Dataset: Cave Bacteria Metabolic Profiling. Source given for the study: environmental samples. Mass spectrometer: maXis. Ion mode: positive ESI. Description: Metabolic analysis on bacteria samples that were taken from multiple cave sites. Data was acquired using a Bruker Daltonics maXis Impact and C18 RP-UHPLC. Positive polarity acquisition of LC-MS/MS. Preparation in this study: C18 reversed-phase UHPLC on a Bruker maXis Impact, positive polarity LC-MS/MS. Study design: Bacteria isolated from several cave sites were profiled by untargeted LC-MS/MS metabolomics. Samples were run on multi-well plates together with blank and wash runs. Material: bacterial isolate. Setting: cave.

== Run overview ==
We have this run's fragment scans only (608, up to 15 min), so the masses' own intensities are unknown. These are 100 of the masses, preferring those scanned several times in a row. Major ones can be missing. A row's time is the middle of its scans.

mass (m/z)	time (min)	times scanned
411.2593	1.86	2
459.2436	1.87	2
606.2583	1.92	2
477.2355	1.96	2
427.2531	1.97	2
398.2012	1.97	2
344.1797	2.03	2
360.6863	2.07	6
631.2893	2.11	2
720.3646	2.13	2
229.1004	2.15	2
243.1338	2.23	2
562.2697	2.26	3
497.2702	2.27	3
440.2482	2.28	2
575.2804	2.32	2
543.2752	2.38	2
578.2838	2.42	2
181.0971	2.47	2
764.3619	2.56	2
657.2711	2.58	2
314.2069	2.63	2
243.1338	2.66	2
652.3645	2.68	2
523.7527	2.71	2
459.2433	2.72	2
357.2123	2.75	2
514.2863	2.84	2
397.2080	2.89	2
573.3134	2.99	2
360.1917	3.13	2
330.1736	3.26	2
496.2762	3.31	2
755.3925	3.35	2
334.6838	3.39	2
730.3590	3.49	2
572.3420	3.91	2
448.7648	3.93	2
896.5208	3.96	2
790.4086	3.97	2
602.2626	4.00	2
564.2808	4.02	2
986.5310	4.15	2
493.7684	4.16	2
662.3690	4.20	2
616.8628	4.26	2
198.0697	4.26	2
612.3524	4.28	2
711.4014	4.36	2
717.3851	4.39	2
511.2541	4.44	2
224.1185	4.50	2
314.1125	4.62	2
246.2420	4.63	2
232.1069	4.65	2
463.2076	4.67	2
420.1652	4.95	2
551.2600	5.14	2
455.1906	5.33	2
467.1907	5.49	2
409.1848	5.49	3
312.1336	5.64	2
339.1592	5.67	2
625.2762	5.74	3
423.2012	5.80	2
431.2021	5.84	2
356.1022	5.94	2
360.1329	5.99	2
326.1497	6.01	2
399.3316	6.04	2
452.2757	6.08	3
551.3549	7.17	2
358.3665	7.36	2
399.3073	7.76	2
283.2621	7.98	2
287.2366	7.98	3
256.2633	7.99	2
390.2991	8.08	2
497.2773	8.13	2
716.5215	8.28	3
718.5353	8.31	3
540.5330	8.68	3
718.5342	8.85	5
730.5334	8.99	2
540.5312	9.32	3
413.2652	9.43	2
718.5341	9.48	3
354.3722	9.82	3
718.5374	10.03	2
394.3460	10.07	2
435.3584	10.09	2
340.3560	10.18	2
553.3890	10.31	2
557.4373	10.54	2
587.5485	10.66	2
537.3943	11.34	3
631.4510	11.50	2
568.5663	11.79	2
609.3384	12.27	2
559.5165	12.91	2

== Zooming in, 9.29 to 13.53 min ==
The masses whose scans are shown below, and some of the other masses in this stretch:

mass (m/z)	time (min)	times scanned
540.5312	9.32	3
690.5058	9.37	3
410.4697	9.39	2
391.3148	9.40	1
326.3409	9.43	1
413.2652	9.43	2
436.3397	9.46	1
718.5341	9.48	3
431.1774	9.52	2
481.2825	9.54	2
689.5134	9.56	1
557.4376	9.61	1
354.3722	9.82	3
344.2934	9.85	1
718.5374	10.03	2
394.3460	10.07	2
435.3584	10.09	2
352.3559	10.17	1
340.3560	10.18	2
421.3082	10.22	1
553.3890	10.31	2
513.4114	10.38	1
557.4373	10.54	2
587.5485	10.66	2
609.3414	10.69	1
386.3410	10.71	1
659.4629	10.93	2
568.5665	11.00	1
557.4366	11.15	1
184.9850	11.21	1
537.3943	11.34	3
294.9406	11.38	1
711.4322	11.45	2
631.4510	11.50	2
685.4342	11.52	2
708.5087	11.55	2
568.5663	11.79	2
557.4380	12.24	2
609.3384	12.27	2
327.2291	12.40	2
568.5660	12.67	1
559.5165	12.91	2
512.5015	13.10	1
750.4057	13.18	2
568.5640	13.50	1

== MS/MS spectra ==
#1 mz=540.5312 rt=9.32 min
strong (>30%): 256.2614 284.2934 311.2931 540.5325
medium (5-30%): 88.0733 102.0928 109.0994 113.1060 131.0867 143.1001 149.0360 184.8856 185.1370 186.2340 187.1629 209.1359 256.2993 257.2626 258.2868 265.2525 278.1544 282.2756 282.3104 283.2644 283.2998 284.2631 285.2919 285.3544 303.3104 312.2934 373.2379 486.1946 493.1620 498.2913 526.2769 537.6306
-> Fragments with one fitting formula: 113.1060 C6H13N2+. Tentative formulas, best first: C34H70NO3+ 0.27.

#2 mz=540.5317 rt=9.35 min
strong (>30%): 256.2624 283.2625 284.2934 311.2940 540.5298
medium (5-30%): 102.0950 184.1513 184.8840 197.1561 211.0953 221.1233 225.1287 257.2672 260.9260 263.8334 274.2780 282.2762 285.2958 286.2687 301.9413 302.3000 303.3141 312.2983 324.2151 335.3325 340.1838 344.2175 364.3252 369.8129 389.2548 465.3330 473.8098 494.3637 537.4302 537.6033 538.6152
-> Tentative formulas, best first: C34H70NO3+ 0.39.

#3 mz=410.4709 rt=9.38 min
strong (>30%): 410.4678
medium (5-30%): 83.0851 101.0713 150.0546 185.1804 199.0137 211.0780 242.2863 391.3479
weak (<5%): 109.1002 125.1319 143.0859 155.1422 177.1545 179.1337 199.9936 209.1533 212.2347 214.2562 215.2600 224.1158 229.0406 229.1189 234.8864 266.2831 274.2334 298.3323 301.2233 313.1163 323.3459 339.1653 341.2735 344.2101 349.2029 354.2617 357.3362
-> Fragments with one fitting formula: 125.1319 C9H17+, 101.0713 C4H9N2O+, 83.0851 C6H11+.

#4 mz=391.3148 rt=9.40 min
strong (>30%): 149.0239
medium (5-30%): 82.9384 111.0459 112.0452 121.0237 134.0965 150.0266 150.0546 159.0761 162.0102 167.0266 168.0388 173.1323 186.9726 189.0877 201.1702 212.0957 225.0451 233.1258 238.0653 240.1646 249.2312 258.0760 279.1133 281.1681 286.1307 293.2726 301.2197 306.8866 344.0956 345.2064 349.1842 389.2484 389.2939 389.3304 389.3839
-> Fragments with one fitting formula: 168.0388 C6H6N3O3+, 111.0459 C6H7O2+.

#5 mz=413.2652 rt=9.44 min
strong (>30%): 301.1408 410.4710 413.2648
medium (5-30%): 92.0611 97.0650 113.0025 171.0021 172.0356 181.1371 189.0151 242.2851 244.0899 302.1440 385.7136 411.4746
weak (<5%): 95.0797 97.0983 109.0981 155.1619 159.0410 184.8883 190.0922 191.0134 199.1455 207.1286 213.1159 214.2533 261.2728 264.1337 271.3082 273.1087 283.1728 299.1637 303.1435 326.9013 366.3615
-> Tentatively Diisooctyl phthalate, CC(C)CCCCCOC(=O)c1ccccc1C(=O)OCCCCCC(C)C or a related isomer (C24H38O4, [M+Na]+).

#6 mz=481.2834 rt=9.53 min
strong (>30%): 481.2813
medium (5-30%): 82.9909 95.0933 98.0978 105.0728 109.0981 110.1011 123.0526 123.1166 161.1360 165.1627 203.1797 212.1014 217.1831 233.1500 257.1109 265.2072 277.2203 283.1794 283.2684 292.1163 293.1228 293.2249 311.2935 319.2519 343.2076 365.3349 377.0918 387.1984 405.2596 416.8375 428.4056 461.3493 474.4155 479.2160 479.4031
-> Ion formula C28H43NaO3P+; adduct and structure open. This ion alone may not settle the call.

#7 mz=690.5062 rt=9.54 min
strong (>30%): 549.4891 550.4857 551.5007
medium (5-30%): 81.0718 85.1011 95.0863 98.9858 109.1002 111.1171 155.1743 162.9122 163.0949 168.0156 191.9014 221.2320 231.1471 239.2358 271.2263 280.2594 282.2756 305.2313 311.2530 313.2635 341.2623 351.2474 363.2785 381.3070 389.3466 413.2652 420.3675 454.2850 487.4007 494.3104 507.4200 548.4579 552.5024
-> Ion C38H74O8P+, likely [M+H]+ of C38H73O8P; structure open. What was isolated is the M+1 isotope of that ion. Confidence 0.84.

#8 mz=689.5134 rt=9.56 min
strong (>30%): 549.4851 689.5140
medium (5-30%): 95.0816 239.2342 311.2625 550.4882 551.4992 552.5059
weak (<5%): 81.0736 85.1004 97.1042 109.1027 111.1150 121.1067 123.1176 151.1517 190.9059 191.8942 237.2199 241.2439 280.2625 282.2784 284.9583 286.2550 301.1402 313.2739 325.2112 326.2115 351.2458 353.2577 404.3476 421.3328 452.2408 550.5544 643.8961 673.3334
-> Ion C38H74O8P+, likely [M+H]+ of C38H73O8P; structure open. Confidence 0.91. Likely class: Glycerophospholipids.
Chance of each structure for C38H73O8P [M+H]+:
  CCCCCCC=CCCCCCCCC(=O)OC(COC(=O)CCCCCCCCCCCCCCC)COP(=O)(O)OCCC, p=0.38
  not listed, p=0.62
Peaks:
  689.5140 = C38H74O8P+ precursor
  421.3328 = C26H45O4+
  313.2739 = C19H37O3+
  237.2199 = C16H29O+
  123.1176 = C9H15+
  109.1027 = C8H13+
  85.1004 = C6H13+

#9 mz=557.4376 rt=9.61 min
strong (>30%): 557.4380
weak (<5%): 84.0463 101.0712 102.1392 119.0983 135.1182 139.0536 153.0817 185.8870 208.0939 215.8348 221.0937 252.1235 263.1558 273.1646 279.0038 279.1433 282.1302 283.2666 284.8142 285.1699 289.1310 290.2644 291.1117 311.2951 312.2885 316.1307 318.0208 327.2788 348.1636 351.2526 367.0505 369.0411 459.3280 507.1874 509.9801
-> Fragments with one fitting formula: 135.1182 C10H15+, 101.0712 C4H9N2O+, 84.0463 C4H6NO+.

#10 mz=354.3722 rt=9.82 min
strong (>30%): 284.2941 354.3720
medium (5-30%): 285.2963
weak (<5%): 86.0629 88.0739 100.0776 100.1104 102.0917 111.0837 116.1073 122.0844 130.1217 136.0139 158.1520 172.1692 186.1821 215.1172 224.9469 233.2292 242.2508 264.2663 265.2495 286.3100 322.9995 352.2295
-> Tentatively amylamine-C18:0, CCCCCCCCCCCCCCCCCC(=O)NCCCCC or a related isomer (C23H47NO, [M+H]+). Confidence 0.68.
Chance of each structure for C23H47NO [M+H]+:
  amylamine-C18:0, CCCCCCCCCCCCCCCCCC(=O)NCCCCC, p=0.20
  N-(3-methylbutyl)octadecanamide, CCCCCCCCCCCCCCCCCC(=O)NCCC(C)C, p=0.10
  not listed, p=0.70
Peaks:
  354.3720 = C23H48NO+ precursor
  284.2941 = C18H38NO+ (C5H10 lost)
  116.1073 = C6H14NO+
  102.0917 = C5H12NO+

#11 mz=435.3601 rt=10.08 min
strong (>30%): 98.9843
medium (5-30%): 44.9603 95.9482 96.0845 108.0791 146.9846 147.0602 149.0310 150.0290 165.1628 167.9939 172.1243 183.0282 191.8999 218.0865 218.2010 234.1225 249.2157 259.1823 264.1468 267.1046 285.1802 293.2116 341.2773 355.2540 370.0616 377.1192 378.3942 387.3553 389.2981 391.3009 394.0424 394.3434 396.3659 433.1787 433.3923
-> Best ion formula, uncertain: C24H52O4P+. Confidence 0.66. Likely class: Organic phosphoric acids and derivatives.
Chance of each structure for C24H51O4P [M+H]+:
  Tris(2-ethylhexyl)phosphate, CCCCC(CC)COP(=O)(OCC(CC)CCCC)OCC(CC)CCCC, p=0.24
  not listed, p=0.76
Peaks:
  391.3009 = C21H44O4P+ (C3H8 lost)
  165.1628 = C12H21+
  98.9843 = H4O4P+

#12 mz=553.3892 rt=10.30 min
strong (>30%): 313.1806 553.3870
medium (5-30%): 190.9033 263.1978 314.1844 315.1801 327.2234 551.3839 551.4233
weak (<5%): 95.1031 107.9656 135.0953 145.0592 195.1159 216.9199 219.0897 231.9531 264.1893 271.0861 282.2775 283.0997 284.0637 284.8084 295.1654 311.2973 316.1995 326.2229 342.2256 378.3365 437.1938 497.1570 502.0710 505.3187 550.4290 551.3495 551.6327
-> Tentatively vitamin e succinate, Cc1c(C)c2c(c(C)c1OC(=O)CCC(=O)O)CCC(C)(CCCC(C)CCCC(C)CCCC(C)C)O2 or a related isomer (C33H54O5, [M+Na]+). This scan alone may not settle the call. Confidence 0.57.
Peaks:
  553.3870 = C33H54NaO5+ precursor
  295.1654 = C18H24NaO2+

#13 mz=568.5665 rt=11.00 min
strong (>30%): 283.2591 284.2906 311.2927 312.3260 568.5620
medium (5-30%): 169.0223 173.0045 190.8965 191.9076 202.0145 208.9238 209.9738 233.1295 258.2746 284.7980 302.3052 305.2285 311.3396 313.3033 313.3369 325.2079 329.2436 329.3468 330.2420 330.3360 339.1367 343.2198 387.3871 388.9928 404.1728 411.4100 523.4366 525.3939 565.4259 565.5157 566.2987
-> Best ion formula, uncertain: C36H74NO3+. Some main peaks are unassigned, so the spectrum may be mixed.

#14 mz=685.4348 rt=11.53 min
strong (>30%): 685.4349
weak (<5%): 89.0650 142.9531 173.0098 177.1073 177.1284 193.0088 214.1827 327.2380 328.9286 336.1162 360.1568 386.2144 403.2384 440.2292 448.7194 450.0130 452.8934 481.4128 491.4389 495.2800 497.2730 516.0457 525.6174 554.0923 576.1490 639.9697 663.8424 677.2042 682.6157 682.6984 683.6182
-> Best ion formula, uncertain: C42H63NaO4P+. This ion alone may not settle the call.

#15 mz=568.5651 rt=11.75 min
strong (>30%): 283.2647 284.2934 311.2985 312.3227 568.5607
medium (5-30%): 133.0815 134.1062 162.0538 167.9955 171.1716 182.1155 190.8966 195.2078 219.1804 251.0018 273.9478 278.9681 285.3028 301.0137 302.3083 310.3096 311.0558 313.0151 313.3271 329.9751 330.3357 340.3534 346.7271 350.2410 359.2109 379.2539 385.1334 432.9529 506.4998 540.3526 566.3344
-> Best ion formula, uncertain: C36H74NO3+.

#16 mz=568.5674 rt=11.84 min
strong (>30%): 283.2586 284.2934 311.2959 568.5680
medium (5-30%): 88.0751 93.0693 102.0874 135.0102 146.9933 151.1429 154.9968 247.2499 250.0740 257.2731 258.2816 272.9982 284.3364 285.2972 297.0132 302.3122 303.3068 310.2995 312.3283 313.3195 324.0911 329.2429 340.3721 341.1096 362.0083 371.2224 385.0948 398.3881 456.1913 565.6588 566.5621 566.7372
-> Best ion formula, uncertain: C36H74NO3+.

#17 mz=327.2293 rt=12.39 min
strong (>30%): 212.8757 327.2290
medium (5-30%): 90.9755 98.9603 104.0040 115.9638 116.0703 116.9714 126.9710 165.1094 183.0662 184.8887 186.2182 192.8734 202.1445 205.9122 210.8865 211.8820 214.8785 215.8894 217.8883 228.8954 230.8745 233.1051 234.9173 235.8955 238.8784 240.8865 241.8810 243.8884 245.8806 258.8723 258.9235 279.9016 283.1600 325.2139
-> Fragments with one fitting formula: 116.0703 C5H10NO2+.

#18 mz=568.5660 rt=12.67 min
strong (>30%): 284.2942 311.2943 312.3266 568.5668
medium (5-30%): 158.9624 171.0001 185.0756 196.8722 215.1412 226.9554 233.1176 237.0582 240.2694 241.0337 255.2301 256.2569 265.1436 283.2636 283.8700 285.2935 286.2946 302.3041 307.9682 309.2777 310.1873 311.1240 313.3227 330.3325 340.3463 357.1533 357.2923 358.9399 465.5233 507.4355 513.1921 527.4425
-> Best ion formula, uncertain: C36H74NO3+.

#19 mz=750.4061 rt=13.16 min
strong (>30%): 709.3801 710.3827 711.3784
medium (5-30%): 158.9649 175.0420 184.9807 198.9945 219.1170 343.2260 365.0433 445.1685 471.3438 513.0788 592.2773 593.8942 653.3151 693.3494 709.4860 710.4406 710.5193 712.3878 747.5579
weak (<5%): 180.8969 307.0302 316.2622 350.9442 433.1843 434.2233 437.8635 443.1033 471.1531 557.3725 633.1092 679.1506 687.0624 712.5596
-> Tentative formulas, best first: C39H60NO13+ 0.11.

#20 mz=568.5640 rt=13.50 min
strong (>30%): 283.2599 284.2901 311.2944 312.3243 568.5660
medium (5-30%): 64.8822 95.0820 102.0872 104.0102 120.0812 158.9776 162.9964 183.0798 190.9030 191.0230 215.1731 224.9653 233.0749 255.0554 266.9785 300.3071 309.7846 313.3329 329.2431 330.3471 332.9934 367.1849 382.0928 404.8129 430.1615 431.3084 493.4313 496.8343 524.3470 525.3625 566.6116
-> Best ion formula, uncertain: C36H74NO3+. Some main peaks are unassigned, so the spectrum may be mixed.

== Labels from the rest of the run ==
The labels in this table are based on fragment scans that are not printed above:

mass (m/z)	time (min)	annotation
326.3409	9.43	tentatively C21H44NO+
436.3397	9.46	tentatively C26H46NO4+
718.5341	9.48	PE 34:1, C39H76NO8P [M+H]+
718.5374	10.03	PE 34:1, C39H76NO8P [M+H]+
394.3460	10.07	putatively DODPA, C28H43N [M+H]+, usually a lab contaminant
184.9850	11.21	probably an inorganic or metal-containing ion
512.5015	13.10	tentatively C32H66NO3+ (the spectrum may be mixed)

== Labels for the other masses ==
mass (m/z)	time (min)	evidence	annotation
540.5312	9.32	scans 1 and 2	unlabelled
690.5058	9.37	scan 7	perhaps an isotope peak of C38H74O8P+
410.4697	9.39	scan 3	unlabelled
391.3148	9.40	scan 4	unlabelled
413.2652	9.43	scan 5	tentatively Diisooctyl phthalate or an isomer, C24H38O4 [M+Na]+, usually a lab contaminant
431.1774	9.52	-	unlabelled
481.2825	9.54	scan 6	probably C28H43NaO3P+
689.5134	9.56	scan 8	probably C38H73O8P [M+H]+
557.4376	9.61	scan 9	unlabelled
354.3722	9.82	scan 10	tentatively amylamine-C18:0 or an isomer, C23H47NO [M+H]+
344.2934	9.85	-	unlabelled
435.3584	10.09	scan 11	tentatively C24H52O4P+
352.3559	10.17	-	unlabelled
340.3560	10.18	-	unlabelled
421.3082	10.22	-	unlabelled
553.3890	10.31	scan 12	tentatively vitamin e succinate or an isomer, C33H54O5 [M+Na]+
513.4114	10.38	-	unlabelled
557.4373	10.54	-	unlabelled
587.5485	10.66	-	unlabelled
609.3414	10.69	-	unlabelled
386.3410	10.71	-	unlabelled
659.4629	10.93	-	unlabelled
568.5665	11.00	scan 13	tentatively C36H74NO3+ (the spectrum may be mixed)
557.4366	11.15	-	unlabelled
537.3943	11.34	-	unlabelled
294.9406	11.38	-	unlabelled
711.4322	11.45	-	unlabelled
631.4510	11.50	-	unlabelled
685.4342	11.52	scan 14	tentatively C42H63NaO4P+
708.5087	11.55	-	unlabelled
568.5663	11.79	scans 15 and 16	tentatively C36H74NO3+
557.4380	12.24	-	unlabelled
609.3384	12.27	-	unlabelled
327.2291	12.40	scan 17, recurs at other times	unlabelled (perhaps background, or a peak's tail)
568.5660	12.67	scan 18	tentatively C36H74NO3+
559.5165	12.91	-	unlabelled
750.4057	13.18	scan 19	unlabelled
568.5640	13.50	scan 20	tentatively C36H74NO3+ (the spectrum may be mixed)